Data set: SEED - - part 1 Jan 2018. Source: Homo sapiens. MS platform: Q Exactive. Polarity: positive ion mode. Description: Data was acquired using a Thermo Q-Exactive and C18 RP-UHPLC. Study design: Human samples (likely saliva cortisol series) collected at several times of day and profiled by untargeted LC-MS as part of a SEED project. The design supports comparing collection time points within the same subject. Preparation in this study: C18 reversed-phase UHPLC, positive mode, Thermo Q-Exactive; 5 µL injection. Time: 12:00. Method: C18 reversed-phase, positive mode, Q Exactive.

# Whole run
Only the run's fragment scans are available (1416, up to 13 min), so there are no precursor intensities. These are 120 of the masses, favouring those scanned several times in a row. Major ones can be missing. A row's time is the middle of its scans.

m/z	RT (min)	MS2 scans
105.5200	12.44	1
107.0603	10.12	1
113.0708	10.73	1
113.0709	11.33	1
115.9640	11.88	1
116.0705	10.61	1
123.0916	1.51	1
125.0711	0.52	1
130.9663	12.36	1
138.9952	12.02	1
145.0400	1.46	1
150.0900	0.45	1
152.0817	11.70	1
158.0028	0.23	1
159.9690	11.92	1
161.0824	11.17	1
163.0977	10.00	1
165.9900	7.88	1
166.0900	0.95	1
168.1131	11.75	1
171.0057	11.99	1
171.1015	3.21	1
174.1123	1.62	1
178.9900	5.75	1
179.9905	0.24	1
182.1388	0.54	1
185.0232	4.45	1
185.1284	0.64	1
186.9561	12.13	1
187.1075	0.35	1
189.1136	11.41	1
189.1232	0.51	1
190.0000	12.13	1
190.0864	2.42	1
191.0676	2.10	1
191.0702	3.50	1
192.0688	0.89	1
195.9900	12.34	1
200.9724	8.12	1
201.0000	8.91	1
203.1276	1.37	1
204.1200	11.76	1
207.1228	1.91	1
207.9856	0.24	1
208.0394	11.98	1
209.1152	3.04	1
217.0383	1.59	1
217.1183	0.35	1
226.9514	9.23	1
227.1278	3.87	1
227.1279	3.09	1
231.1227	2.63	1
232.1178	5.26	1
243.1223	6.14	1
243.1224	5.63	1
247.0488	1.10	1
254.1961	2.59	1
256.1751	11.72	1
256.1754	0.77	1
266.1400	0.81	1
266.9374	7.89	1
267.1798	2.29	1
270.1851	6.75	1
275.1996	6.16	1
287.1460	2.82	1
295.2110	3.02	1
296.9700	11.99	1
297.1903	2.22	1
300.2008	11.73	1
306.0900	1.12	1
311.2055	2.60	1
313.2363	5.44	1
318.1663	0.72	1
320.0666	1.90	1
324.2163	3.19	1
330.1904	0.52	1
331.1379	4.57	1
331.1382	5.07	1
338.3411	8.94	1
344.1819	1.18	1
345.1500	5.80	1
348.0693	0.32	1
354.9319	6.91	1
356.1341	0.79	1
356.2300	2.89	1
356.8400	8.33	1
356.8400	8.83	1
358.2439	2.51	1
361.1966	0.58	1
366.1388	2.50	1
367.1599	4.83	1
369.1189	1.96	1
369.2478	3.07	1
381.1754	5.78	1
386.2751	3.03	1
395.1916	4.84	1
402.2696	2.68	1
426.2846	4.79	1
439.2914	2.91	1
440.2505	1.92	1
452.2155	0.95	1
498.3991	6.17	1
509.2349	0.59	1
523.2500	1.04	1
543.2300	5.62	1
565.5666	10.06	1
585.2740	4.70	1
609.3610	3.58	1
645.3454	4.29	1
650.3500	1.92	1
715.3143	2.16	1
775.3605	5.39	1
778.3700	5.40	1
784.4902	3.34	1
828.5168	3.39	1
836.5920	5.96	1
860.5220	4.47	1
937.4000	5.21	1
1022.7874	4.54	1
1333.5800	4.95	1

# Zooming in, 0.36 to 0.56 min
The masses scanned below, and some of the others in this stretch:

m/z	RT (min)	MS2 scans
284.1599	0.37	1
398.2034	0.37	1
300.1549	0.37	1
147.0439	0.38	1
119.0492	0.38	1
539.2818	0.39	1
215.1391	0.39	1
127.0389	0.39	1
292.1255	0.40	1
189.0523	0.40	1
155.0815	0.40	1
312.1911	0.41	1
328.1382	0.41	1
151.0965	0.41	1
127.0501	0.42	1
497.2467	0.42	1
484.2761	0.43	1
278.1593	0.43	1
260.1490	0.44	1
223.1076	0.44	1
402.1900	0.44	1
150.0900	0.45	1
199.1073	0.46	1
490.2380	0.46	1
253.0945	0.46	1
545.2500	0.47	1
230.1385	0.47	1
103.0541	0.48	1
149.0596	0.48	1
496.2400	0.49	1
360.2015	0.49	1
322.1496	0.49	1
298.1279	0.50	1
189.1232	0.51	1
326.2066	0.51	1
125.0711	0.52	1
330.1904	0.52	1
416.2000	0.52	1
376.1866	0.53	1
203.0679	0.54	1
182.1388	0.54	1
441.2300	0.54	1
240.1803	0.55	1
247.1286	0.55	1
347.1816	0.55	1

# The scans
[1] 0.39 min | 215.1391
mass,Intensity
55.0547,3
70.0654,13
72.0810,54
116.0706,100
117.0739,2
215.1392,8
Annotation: C10H18N2O3, seen as [M+H]+. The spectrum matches Valylproline, CC(C)C(N)C(=O)N1CCCC1C(=O)O (MSI level 2). Belongs to Organic acids and derivatives > Carboxylic acids and derivatives.
Annotated peaks: 55.0547 C4H7+; 70.0654 C4H8N+ pyrrolinium (proline/pyrrolidine immonium); 72.0810 C4H10N+ valine immonium; 116.0706 C5H10NO2+ from *N1CCCC1C(=O)O; 215.1392 precursor

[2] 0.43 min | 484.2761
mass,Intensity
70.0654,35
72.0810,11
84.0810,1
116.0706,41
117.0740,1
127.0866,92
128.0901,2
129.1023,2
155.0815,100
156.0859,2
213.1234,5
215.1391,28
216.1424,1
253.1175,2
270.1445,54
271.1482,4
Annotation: By mass alone: 155.0815 C7H11N2O2+, 127.0866 C6H11N2O+, 116.0706 C5H10NO2+, 72.0810 C4H10N+, 70.0654 C4H8N+. Ranked ion formulas (unconfirmed): C22H38N5O7+ 0.15.

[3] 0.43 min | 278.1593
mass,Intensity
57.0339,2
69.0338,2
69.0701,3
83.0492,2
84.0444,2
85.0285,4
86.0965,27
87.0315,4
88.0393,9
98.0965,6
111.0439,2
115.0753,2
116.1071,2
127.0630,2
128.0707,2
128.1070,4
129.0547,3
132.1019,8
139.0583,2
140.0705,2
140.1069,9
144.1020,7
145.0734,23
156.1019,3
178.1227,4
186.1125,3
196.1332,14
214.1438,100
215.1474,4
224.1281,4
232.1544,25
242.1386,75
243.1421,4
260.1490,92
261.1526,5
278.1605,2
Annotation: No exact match. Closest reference: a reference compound, CC(C)CC(NC(C=O)C(O)C(O)C(O)CO)C(=O)O ([M+H]+ 294.1547), shifted by -15.9949 (-O). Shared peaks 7, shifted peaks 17. So [M+H]+ of C12H23NO6. Suggests one oxygen fewer (a deoxy form). Treat the relationship as a lead only.
Annotated peaks: 69.0338 C4H5O+; 83.0492 C5H7O+; 84.0444 C4H6NO+; 85.0285 C4H5O2+; 86.0965 C5H12N+; 111.0439 C6H7O2+; 116.1071 C6H14NO+; 128.0707 C6H10NO2+; 128.1070 C7H14NO+; 132.1019 C6H14NO2+; 140.0705 C7H10NO2+; 140.1069 C8H14NO+; 178.1227 C11H16NO+; 186.1125 C9H16NO3+ (C3H8O3 lost); 196.1332 C11H18NO2+; 214.1438 C11H20NO3+ (CH2O2 + H2O lost); 224.1281 C12H18NO3+ (3 H2O lost); 232.1544 C11H22NO4+ (CH2O2 lost); 242.1386 C12H20NO4+ (2 H2O lost); 260.1490 C12H22NO5+ (H2O lost); 278.1605 precursor

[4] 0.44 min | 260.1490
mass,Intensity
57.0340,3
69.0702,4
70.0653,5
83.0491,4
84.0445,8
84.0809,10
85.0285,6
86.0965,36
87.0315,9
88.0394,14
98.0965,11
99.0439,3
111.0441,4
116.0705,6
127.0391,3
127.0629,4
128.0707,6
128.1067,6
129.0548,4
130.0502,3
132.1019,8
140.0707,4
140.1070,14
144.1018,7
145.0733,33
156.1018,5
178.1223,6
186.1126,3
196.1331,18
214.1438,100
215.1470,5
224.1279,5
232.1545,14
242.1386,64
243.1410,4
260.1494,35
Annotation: Elutes with scan 3, and together they fit one molecule, C12H23NO6, as [M+H]+ there and [M+H-H2O]+ here. So this ion is probably C12H22NO5+.
Annotated peaks: 70.0653 C4H8N+; 84.0445 C4H6NO+; 84.0809 C5H10N+; 85.0285 C4H5O2+; 86.0965 C5H12N+; 88.0394 C3H6NO2+; 98.0965 C6H12N+; 116.0705 C5H10NO2+; 128.0707 C6H10NO2+; 128.1067 C7H14NO+; 129.0548 C6H9O3+; 132.1019 C6H14NO2+; 140.1070 C8H14NO+; 144.1018 C7H14NO2+; 156.1018 C8H14NO2+; 178.1223 C11H16NO+; 196.1331 C11H18NO2+ (CH2O2 + H2O lost); 214.1438 C11H20NO3+ (CH2O2 lost); 224.1279 C12H18NO3+ (2 H2O lost); 232.1545 C11H22NO4+ (CO lost); 242.1386 C12H20NO4+ (H2O lost); 260.1494 precursor

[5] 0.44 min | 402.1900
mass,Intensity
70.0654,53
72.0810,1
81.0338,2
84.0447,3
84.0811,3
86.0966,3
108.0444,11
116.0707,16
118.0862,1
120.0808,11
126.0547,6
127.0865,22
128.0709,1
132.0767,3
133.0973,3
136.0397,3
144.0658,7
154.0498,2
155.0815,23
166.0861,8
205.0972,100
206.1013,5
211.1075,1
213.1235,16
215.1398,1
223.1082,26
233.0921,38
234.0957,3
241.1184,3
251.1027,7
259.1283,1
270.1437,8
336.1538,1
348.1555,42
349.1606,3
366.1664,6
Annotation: By mass alone: 155.0815 C7H11N2O2+, 144.0658 C6H10NO3+, 127.0865 C6H11N2O+, 120.0808 C8H10N+, 116.0707 C5H10NO2+, 108.0444 C6H6NO+, 70.0654 C4H8N+.

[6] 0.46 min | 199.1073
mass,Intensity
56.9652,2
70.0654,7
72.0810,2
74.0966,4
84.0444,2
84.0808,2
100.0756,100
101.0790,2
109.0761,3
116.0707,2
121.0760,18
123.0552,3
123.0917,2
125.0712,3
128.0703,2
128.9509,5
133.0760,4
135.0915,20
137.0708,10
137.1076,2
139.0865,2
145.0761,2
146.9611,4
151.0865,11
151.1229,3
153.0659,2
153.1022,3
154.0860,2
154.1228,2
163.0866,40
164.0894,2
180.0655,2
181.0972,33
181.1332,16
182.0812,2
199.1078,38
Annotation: Likely formula C9H14N2O3 ([M+H]+, ion C9H15N2O3+). (p = 0.94).
Annotated peaks: 70.0654 C4H8N+; 74.0966 C4H12N+; 100.0756 C5H10NO+ (C4H5NO2 lost); 121.0760 C7H9N2+ (C2H6O3 lost); 135.0915 C8H11N2+ (CH2O2 + H2O lost); 137.0708 C7H9N2O+ (C2H6O2 lost); 151.0865 C8H11N2O+ (CH4O2 lost); 163.0866 C9H11N2O+ (2 H2O lost); 181.0972 C9H13N2O2+ (H2O lost); 199.1078 precursor
Possible structures for C9H14N2O3 [M+H]+ (probability): 2-Methyl-3-(2',3',4'-trihydroxybutyl)pyrazine, Cc1nccnc1CC(O)C(O)CO: 0.36; 4-(6-methylpyrazin-2-yl)butane-1,2,3-triol, Cc1cncc(CC(O)C(O)CO)n1: 0.13; something else: 0.51

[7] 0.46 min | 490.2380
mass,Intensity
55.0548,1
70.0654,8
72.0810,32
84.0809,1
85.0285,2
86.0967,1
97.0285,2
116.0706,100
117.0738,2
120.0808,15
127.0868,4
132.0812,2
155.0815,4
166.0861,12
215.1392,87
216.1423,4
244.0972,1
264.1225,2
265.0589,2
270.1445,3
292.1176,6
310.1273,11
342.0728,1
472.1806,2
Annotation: Best ion formula, uncertain: C21H36N3O10+. (p = 0.71). Likely class: Carboxylic acids and derivatives.
Annotated peaks: 70.0654 C4H8N+; 72.0810 C4H10N+; 116.0706 C5H10NO2+; 120.0808 C8H10N+; 127.0868 C6H11N2O+; 155.0815 C7H11N2O2+; 166.0861 C9H12NO2+; 215.1392 C10H19N2O3+; 310.1273 C15H20NO6+

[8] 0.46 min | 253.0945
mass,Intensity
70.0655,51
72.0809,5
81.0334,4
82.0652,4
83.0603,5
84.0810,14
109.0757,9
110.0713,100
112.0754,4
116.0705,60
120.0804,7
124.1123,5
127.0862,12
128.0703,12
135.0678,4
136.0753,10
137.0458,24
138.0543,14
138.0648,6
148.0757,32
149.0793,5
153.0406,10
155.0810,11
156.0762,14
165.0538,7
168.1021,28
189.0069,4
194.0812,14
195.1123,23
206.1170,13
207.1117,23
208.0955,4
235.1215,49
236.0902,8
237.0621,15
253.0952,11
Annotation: Appears at about the same time as scan 1, and the two masses fit one molecule, C10H18N2O3, as [M+H]+ there and [M+K]+ here. The ion is then C10H18KN2O3+.
Annotated peaks: 70.0655 C4H8N+; 72.0809 C4H10N+; 82.0652 C5H8N+; 83.0603 C4H7N2+; 84.0810 C5H10N+; 109.0757 C6H9N2+; 116.0705 C5H10NO2+; 120.0804 C8H10N+; 124.1123 C8H14N+; 127.0862 C6H11N2O+; 128.0703 C6H10NO2+; 136.0753 C8H10NO+; 138.0543 C7H8NO2+; 148.0757 C9H10NO+; 155.0810 C7H11N2O2+ (C3H7KO lost); 168.1021 C9H14NO2+ (CH4KNO lost); 195.1123 C10H15N2O2+; 253.0952 precursor

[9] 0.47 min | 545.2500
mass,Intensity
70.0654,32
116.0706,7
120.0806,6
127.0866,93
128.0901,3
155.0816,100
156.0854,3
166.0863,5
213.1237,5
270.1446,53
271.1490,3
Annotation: Best ion formula, uncertain: C29H33N6O5+. (p = 0.72).
Annotated peaks: 70.0654 C4H8N+; 116.0706 C5H10NO2+; 120.0806 C8H10N+; 127.0866 C6H11N2O+; 155.0816 C7H11N2O2+; 166.0863 C9H12NO2+; 213.1237 C10H17N2O3+; 270.1446 C12H20N3O4+
Possible structures for C29H32N6O5 [M+H]+ (probability): NCC(=O)N1CCCC1C(=O)NC(Cc1c[nH]c2ccccc12)C(=O)NC(Cc1c[nH]c2ccccc12)C(=O)O (in silico): 0.14; something else: 0.86

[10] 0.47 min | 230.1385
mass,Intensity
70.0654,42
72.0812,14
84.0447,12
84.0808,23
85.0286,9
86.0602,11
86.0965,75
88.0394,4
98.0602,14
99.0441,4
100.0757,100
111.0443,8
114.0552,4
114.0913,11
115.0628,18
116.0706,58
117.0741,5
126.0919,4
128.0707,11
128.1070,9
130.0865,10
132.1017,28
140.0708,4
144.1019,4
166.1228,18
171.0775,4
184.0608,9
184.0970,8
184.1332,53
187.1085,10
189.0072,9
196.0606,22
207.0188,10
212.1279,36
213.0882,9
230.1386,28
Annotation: Likely formula C11H19NO4 ([M+H]+, ion C11H20NO4+). (p = 0.95). Likely class: Carboxylic acids and derivatives.
Annotated peaks: 70.0654 C4H8N+; 72.0812 C4H10N+; 84.0447 C4H6NO+; 84.0808 C5H10N+; 85.0286 C4H5O2+; 86.0602 C4H8NO+; 86.0965 C5H12N+; 88.0394 C3H6NO2+; 98.0602 C5H8NO+; 99.0441 C5H7O2+; 100.0757 C5H10NO+; 111.0443 C6H7O2+; 114.0552 C5H8NO2+; 114.0913 C6H12NO+; 116.0706 C5H10NO2+; 126.0919 C7H12NO+; 128.0707 C6H10NO2+; 128.1070 C7H14NO+; 130.0865 C6H12NO2+; 132.1017 C6H14NO2+ (C5H6O2 lost); 140.0708 C7H10NO2+ (C4H10O2 lost); 144.1019 C7H14NO2+ (C4H6O2 lost); 166.1228 C10H16NO+ (CH2O2 + H2O lost); 184.0970 C9H14NO3+ (C2H6O lost); 184.1332 C10H18NO2+ (CH2O2 lost); 212.1279 C11H18NO3+ (H2O lost); 230.1386 precursor

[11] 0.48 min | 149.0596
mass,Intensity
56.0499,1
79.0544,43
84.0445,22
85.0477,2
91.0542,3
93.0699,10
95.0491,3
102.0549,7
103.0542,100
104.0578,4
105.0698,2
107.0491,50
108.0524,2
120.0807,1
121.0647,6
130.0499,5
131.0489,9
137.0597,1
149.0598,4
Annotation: Likely formula C9H8O2 ([M+H]+, ion C9H9O2+). (p = 0.99).
Annotated peaks: 79.0544 C6H7+ (C3H2O2 lost); 93.0699 C7H9+ (C2O2 lost); 103.0542 C8H7+ (CH2O2 lost); 107.0491 C7H7O+ (C2H2O lost); 121.0647 C8H9O+ (CO lost); 131.0489 C9H7O+ (H2O lost); 149.0598 precursor

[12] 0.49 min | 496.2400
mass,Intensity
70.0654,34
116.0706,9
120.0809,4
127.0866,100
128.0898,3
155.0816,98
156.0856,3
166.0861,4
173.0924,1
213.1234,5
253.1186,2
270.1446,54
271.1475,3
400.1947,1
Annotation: Ion formula C22H34N5O8+; adduct and structure open. (p = 0.99). Likely class: Polypeptides.
Annotated peaks: 70.0654 C4H8N+; 116.0706 C5H10NO2+; 120.0809 C8H10N+; 127.0866 C6H11N2O+; 155.0816 C7H11N2O2+; 213.1234 C10H17N2O3+; 270.1446 C12H20N3O4+

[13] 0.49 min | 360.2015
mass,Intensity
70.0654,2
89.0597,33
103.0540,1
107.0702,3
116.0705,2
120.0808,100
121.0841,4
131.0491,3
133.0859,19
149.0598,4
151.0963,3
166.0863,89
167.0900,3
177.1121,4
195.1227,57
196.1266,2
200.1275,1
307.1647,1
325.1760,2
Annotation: Ranked ion formulas (unconfirmed): C17H30NO7+ 0.88. Assuming C17H30NO7+: peaks explained: 195.1227 C8H19O5+, 177.1121 C8H17O4+, 166.0863 C9H12NO2+, 133.0859 C6H13O3+, 89.0597 C4H9O2+.

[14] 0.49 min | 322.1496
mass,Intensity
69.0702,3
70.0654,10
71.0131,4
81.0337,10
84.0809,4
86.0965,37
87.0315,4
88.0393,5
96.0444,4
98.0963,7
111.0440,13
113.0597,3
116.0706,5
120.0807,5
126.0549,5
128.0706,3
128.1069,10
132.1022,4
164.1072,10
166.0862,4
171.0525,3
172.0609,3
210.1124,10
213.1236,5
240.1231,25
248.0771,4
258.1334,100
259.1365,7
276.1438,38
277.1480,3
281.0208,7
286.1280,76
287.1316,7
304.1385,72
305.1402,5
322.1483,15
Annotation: Likely formula C13H23NO8 ([M+H]+, ion C13H24NO8+). (p = 0.98). Likely class: Carboxylic acids and derivatives.
Annotated peaks: 70.0654 C4H8N+; 71.0131 C3H3O2+; 81.0337 C5H5O+; 86.0965 C5H12N+; 88.0393 C3H6NO2+; 98.0963 C6H12N+; 111.0440 C6H7O2+; 116.0706 C5H10NO2+; 120.0807 C8H10N+; 126.0549 C6H8NO2+; 128.1069 C7H14NO+; 164.1072 C10H14NO+; 210.1124 C11H16NO3+; 240.1231 C12H18NO4+; 258.1334 C12H20NO5+ (CH2O2 + H2O lost); 276.1438 C12H22NO6+ (CH2O2 lost); 286.1280 C13H20NO6+ (2 H2O lost); 304.1385 C13H22NO7+ (H2O lost); 322.1483 precursor

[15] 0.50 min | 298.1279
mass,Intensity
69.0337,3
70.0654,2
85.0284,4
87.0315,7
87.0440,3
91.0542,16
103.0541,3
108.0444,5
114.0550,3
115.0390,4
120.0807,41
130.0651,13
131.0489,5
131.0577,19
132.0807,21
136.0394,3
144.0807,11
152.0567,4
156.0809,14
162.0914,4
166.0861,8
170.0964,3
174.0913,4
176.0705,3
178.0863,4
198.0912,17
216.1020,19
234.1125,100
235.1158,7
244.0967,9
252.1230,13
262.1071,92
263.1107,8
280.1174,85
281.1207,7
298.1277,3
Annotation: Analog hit: a known compound | O=CC(NC(Cc1ccccc1)C(=O)O)C(O)C(O)C(O)CO | [M+H]+ | delta -30.0106 | -CH2O. (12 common, 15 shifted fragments) That gives C14H19NO6 ([M+H]+). The scaffold is a hypothesis.
Annotated peaks: 69.0337 C4H5O+; 85.0284 C4H5O2+; 87.0440 C4H7O2+; 91.0542 C7H7+; 103.0541 C8H7+; 114.0550 C5H8NO2+; 120.0807 C8H10N+; 130.0651 C9H8N+; 131.0489 C9H7O+; 132.0807 C9H10N+; 144.0807 C10H10N+; 156.0809 C11H10N+; 162.0914 C10H12NO+; 166.0861 C9H12NO2+; 170.0964 C12H12N+; 174.0913 C11H12NO+; 178.0863 C10H12NO2+; 198.0912 C13H12NO+; 216.1020 C13H14NO2+; 234.1125 C13H16NO3+ (CH2O2 + H2O lost); 244.0967 C14H14NO3+ (3 H2O lost); 252.1230 C13H18NO4+ (CH2O2 lost); 262.1071 C14H16NO4+ (2 H2O lost); 280.1174 C14H18NO5+ (H2O lost); 298.1277 precursor

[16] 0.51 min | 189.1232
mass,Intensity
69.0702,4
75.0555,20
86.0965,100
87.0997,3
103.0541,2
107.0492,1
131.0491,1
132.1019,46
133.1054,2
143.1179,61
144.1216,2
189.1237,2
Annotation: Likely formula C8H16N2O3 ([M+H]+, ion C8H17N2O3+). (p = 0.97). Likely class: Carboxylic acids and derivatives.
Annotated peaks: 75.0555 C2H7N2O+; 86.0965 C5H12N+; 132.1019 C6H14NO2+ (C2H3NO lost); 143.1179 C7H15N2O+ (CH2O2 lost); 189.1237 precursor
Possible structures for C8H16N2O3 [M+H]+ (probability): Gly-Ile, CCC(C)C(NC(=O)CN)C(=O)O: 0.16; Gly-Leu, CC(C)CC(NC(=O)CN)C(=O)O: 0.12; something else: 0.72

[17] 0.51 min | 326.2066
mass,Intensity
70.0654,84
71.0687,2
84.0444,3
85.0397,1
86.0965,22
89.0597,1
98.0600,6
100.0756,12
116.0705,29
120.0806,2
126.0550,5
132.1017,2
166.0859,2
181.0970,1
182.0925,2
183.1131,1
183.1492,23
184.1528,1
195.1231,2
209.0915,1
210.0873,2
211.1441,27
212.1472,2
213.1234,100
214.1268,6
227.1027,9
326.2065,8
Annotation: Likely formula C16H27N3O4 ([M+H]+, ion C16H28N3O4+). (p = 0.98). Likely class: Polypeptides.
Annotated peaks: 70.0654 C4H8N+; 86.0965 C5H12N+; 98.0600 C5H8NO+; 100.0756 C5H10NO+; 116.0705 C5H10NO2+; 126.0550 C6H8NO2+; 183.1492 C10H19N2O+; 211.1441 C11H19N2O2+; 213.1234 C10H17N2O3+; 227.1027 C10H15N2O4+ (C6H13N lost); 326.2065 precursor
Possible structures for C16H27N3O4 [M+H]+ (probability): Ile-Pro-Pro, CCC(C)C(N)C(=O)N1CCCC1C(=O)N1CCCC1C(=O)O: 0.56; Leu-Pro-Pro, CC(C)CC(N)C(=O)N1CCCC1C(=O)N1CCCC1C(=O)O: 0.13; something else: 0.31

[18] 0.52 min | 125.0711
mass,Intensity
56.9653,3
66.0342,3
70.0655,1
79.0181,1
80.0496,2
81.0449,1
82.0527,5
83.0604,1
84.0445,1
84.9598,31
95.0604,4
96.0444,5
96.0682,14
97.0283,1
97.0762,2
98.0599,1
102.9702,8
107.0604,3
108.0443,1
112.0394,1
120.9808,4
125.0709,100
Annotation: Likely formula C6H8N2O ([M+H]+, ion C6H9N2O+).

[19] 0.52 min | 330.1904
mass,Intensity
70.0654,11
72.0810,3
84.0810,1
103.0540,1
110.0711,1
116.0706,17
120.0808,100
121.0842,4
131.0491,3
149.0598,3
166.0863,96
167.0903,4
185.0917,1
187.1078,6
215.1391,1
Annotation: By mass alone: 120.0808 C8H10N+, 116.0706 C5H10NO2+, 70.0654 C4H8N+. Ranked ion formulas (unconfirmed): C16H28NO6+ 0.82.

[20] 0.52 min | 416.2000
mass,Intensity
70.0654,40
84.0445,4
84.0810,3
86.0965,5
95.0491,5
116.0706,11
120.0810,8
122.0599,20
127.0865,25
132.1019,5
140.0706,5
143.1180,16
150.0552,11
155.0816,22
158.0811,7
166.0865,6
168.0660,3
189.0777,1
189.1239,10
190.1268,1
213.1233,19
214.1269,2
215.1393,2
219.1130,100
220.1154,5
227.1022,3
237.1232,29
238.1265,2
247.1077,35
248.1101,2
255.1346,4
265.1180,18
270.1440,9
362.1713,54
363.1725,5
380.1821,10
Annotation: By mass alone: 158.0811 C7H12NO3+, 155.0816 C7H11N2O2+, 143.1180 C7H15N2O+, 140.0706 C7H10NO2+, 127.0865 C6H11N2O+, 122.0599 C7H8NO+, 120.0810 C8H10N+, 116.0706 C5H10NO2+, 95.0491 C6H7O+, 86.0965 C5H12N+, 70.0654 C4H8N+.

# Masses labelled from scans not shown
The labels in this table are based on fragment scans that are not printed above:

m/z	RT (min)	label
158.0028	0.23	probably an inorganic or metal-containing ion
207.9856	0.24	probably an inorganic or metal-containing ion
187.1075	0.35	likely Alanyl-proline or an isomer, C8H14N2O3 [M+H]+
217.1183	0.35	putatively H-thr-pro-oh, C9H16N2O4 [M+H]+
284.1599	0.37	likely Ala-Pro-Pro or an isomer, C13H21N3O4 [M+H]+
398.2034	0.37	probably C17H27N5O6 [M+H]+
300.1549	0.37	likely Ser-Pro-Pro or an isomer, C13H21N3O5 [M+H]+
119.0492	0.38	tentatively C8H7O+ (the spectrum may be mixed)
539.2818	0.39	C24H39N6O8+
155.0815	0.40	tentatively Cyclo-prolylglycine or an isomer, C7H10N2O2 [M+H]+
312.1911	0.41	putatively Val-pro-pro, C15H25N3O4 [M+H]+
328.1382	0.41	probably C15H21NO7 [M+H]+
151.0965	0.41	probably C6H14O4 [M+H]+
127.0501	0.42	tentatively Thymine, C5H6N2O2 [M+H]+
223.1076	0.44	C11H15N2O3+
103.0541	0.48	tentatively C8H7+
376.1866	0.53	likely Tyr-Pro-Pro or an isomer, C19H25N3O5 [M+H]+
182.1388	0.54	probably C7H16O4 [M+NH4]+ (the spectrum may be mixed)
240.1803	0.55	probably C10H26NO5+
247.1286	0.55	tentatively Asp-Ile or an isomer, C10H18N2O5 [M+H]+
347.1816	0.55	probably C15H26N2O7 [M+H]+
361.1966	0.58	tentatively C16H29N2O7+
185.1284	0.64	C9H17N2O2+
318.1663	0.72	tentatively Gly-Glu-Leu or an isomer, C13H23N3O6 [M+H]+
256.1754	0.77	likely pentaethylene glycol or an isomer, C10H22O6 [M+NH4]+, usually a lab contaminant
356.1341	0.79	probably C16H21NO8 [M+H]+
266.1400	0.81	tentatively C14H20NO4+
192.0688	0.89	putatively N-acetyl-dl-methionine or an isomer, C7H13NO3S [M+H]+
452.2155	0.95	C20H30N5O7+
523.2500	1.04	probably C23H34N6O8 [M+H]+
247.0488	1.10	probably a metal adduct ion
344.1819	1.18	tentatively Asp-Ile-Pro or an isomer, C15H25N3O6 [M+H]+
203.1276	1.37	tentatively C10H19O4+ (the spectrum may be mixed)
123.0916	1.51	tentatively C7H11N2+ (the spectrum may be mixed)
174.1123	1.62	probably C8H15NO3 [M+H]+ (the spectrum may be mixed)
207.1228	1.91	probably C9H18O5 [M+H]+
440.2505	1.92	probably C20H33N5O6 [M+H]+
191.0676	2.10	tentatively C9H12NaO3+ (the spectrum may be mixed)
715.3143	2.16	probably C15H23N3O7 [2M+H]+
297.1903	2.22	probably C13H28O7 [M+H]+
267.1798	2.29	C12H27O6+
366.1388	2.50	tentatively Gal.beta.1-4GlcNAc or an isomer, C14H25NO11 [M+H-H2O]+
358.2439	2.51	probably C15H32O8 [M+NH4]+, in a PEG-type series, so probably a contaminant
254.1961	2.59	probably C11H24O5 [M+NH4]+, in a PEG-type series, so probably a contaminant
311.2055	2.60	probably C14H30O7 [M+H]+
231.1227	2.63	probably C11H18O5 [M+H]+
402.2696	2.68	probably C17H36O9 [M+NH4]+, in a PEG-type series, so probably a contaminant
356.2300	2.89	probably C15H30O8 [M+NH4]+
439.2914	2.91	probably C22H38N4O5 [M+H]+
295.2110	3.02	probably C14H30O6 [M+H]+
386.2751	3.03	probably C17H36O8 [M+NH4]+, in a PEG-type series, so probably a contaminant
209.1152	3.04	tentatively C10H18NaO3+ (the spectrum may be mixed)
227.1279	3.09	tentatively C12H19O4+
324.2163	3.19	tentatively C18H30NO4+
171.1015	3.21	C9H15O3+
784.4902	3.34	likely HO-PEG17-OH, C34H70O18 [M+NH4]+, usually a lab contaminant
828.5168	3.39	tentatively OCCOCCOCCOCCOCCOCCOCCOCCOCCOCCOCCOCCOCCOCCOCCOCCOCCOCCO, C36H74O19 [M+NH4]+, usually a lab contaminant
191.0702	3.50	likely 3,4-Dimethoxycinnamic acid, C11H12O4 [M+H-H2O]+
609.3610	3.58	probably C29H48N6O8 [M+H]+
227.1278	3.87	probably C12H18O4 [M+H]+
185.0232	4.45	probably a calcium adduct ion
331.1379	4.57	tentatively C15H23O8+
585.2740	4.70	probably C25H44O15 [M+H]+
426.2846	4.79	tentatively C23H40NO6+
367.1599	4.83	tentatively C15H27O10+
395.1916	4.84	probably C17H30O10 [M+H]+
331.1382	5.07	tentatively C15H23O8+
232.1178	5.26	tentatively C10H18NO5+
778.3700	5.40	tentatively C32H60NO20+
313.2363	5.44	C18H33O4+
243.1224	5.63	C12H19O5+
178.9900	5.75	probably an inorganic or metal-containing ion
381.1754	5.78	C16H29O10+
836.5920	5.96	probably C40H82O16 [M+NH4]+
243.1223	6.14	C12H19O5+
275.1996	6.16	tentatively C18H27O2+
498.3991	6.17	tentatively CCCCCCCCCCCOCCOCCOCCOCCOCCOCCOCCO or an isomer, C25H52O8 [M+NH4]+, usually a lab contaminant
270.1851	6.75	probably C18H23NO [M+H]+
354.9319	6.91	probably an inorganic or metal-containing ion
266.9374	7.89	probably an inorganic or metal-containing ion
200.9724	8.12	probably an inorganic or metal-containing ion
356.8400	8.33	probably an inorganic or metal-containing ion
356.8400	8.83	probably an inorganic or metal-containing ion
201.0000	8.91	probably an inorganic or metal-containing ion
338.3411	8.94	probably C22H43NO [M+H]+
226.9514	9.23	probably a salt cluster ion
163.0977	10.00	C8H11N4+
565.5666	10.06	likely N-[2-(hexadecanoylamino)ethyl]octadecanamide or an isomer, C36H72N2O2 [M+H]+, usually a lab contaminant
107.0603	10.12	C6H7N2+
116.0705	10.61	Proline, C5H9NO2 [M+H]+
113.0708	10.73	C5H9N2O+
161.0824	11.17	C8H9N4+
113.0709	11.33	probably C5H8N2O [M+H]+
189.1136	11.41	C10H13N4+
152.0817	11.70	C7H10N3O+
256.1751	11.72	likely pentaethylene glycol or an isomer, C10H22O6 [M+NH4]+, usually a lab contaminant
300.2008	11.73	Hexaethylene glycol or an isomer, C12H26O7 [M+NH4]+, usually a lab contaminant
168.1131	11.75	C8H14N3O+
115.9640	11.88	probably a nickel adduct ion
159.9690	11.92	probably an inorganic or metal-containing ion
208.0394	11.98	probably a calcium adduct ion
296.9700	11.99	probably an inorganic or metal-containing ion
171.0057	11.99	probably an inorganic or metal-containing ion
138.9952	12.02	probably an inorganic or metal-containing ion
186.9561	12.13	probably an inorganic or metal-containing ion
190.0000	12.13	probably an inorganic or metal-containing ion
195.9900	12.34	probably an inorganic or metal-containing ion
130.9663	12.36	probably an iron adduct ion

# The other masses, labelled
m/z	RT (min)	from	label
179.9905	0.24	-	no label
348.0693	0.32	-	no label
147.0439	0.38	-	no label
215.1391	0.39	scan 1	putatively Valylproline, C10H18N2O3 [M+H]+
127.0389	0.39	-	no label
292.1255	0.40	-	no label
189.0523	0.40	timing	probably [M+K]+ of the molecule that gives 151.0965 (C6H14O4)
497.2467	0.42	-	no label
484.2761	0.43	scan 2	no label
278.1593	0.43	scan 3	probably C12H23NO6 [M+H]+
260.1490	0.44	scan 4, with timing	probably [M+H-H2O]+ of the molecule that gives 278.1593 (C12H23NO6)
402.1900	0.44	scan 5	no label
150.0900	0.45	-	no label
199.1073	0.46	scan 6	probably C9H14N2O3 [M+H]+
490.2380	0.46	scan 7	tentatively C21H36N3O10+
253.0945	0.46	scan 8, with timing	probably [M+K]+ of the molecule that gives 215.1391 (putatively Valylproline)
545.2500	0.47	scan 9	tentatively C29H33N6O5+
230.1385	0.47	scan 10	probably C11H19NO4 [M+H]+
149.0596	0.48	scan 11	probably C9H8O2 [M+H]+
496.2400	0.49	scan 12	C22H34N5O8+
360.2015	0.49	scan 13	no label
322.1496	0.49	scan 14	probably C13H23NO8 [M+H]+
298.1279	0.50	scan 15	probably C14H19NO6 [M+H]+
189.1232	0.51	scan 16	probably C8H16N2O3 [M+H]+
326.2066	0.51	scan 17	probably C16H27N3O4 [M+H]+
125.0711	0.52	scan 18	probably C6H8N2O [M+H]+
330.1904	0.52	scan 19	no label
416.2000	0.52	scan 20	no label
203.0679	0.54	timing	probably [M+K]+ of the molecule that gives 182.1388 (C7H16O4)
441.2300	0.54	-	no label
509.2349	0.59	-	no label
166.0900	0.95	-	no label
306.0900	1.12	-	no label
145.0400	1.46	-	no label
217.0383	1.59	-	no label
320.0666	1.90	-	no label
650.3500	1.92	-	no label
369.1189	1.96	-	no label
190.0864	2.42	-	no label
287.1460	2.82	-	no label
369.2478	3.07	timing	probably [M+H]+ of the molecule that gives 386.2751 (C17H36O8), in a PEG-type series, so probably a contaminant
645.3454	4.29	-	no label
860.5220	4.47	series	probably a PEG-type polymer or detergent, in a series with steps of C2H4O
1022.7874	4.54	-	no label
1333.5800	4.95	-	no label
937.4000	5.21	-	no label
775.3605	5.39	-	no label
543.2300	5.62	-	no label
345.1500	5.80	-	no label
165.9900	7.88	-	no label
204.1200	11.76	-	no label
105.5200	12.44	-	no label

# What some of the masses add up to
- At 0.39 min, 2 masses probably come from one molecule, putatively Valylproline (C10H18N2O3): 215.1391 [M+H]+ and 253.0945 [M+K]+.
- At 0.41 min, 2 masses probably come from one molecule, C6H14O4: 151.0965 [M+H]+ and 189.0523 [M+K]+.
- At 0.43 min, 2 masses probably come from one molecule, C12H23NO6: 278.1593 [M+H]+ and 260.1490 [M+H-H2O]+.
- At 0.54 min, 2 masses probably come from one molecule, C7H16O4: 182.1388 [M+NH4]+ and 203.0679 [M+K]+.
- At 3.03 min, 2 masses probably come from one molecule, C17H36O8, in a PEG-type series, so probably a contaminant: 386.2751 [M+NH4]+ and 369.2478 [M+H]+.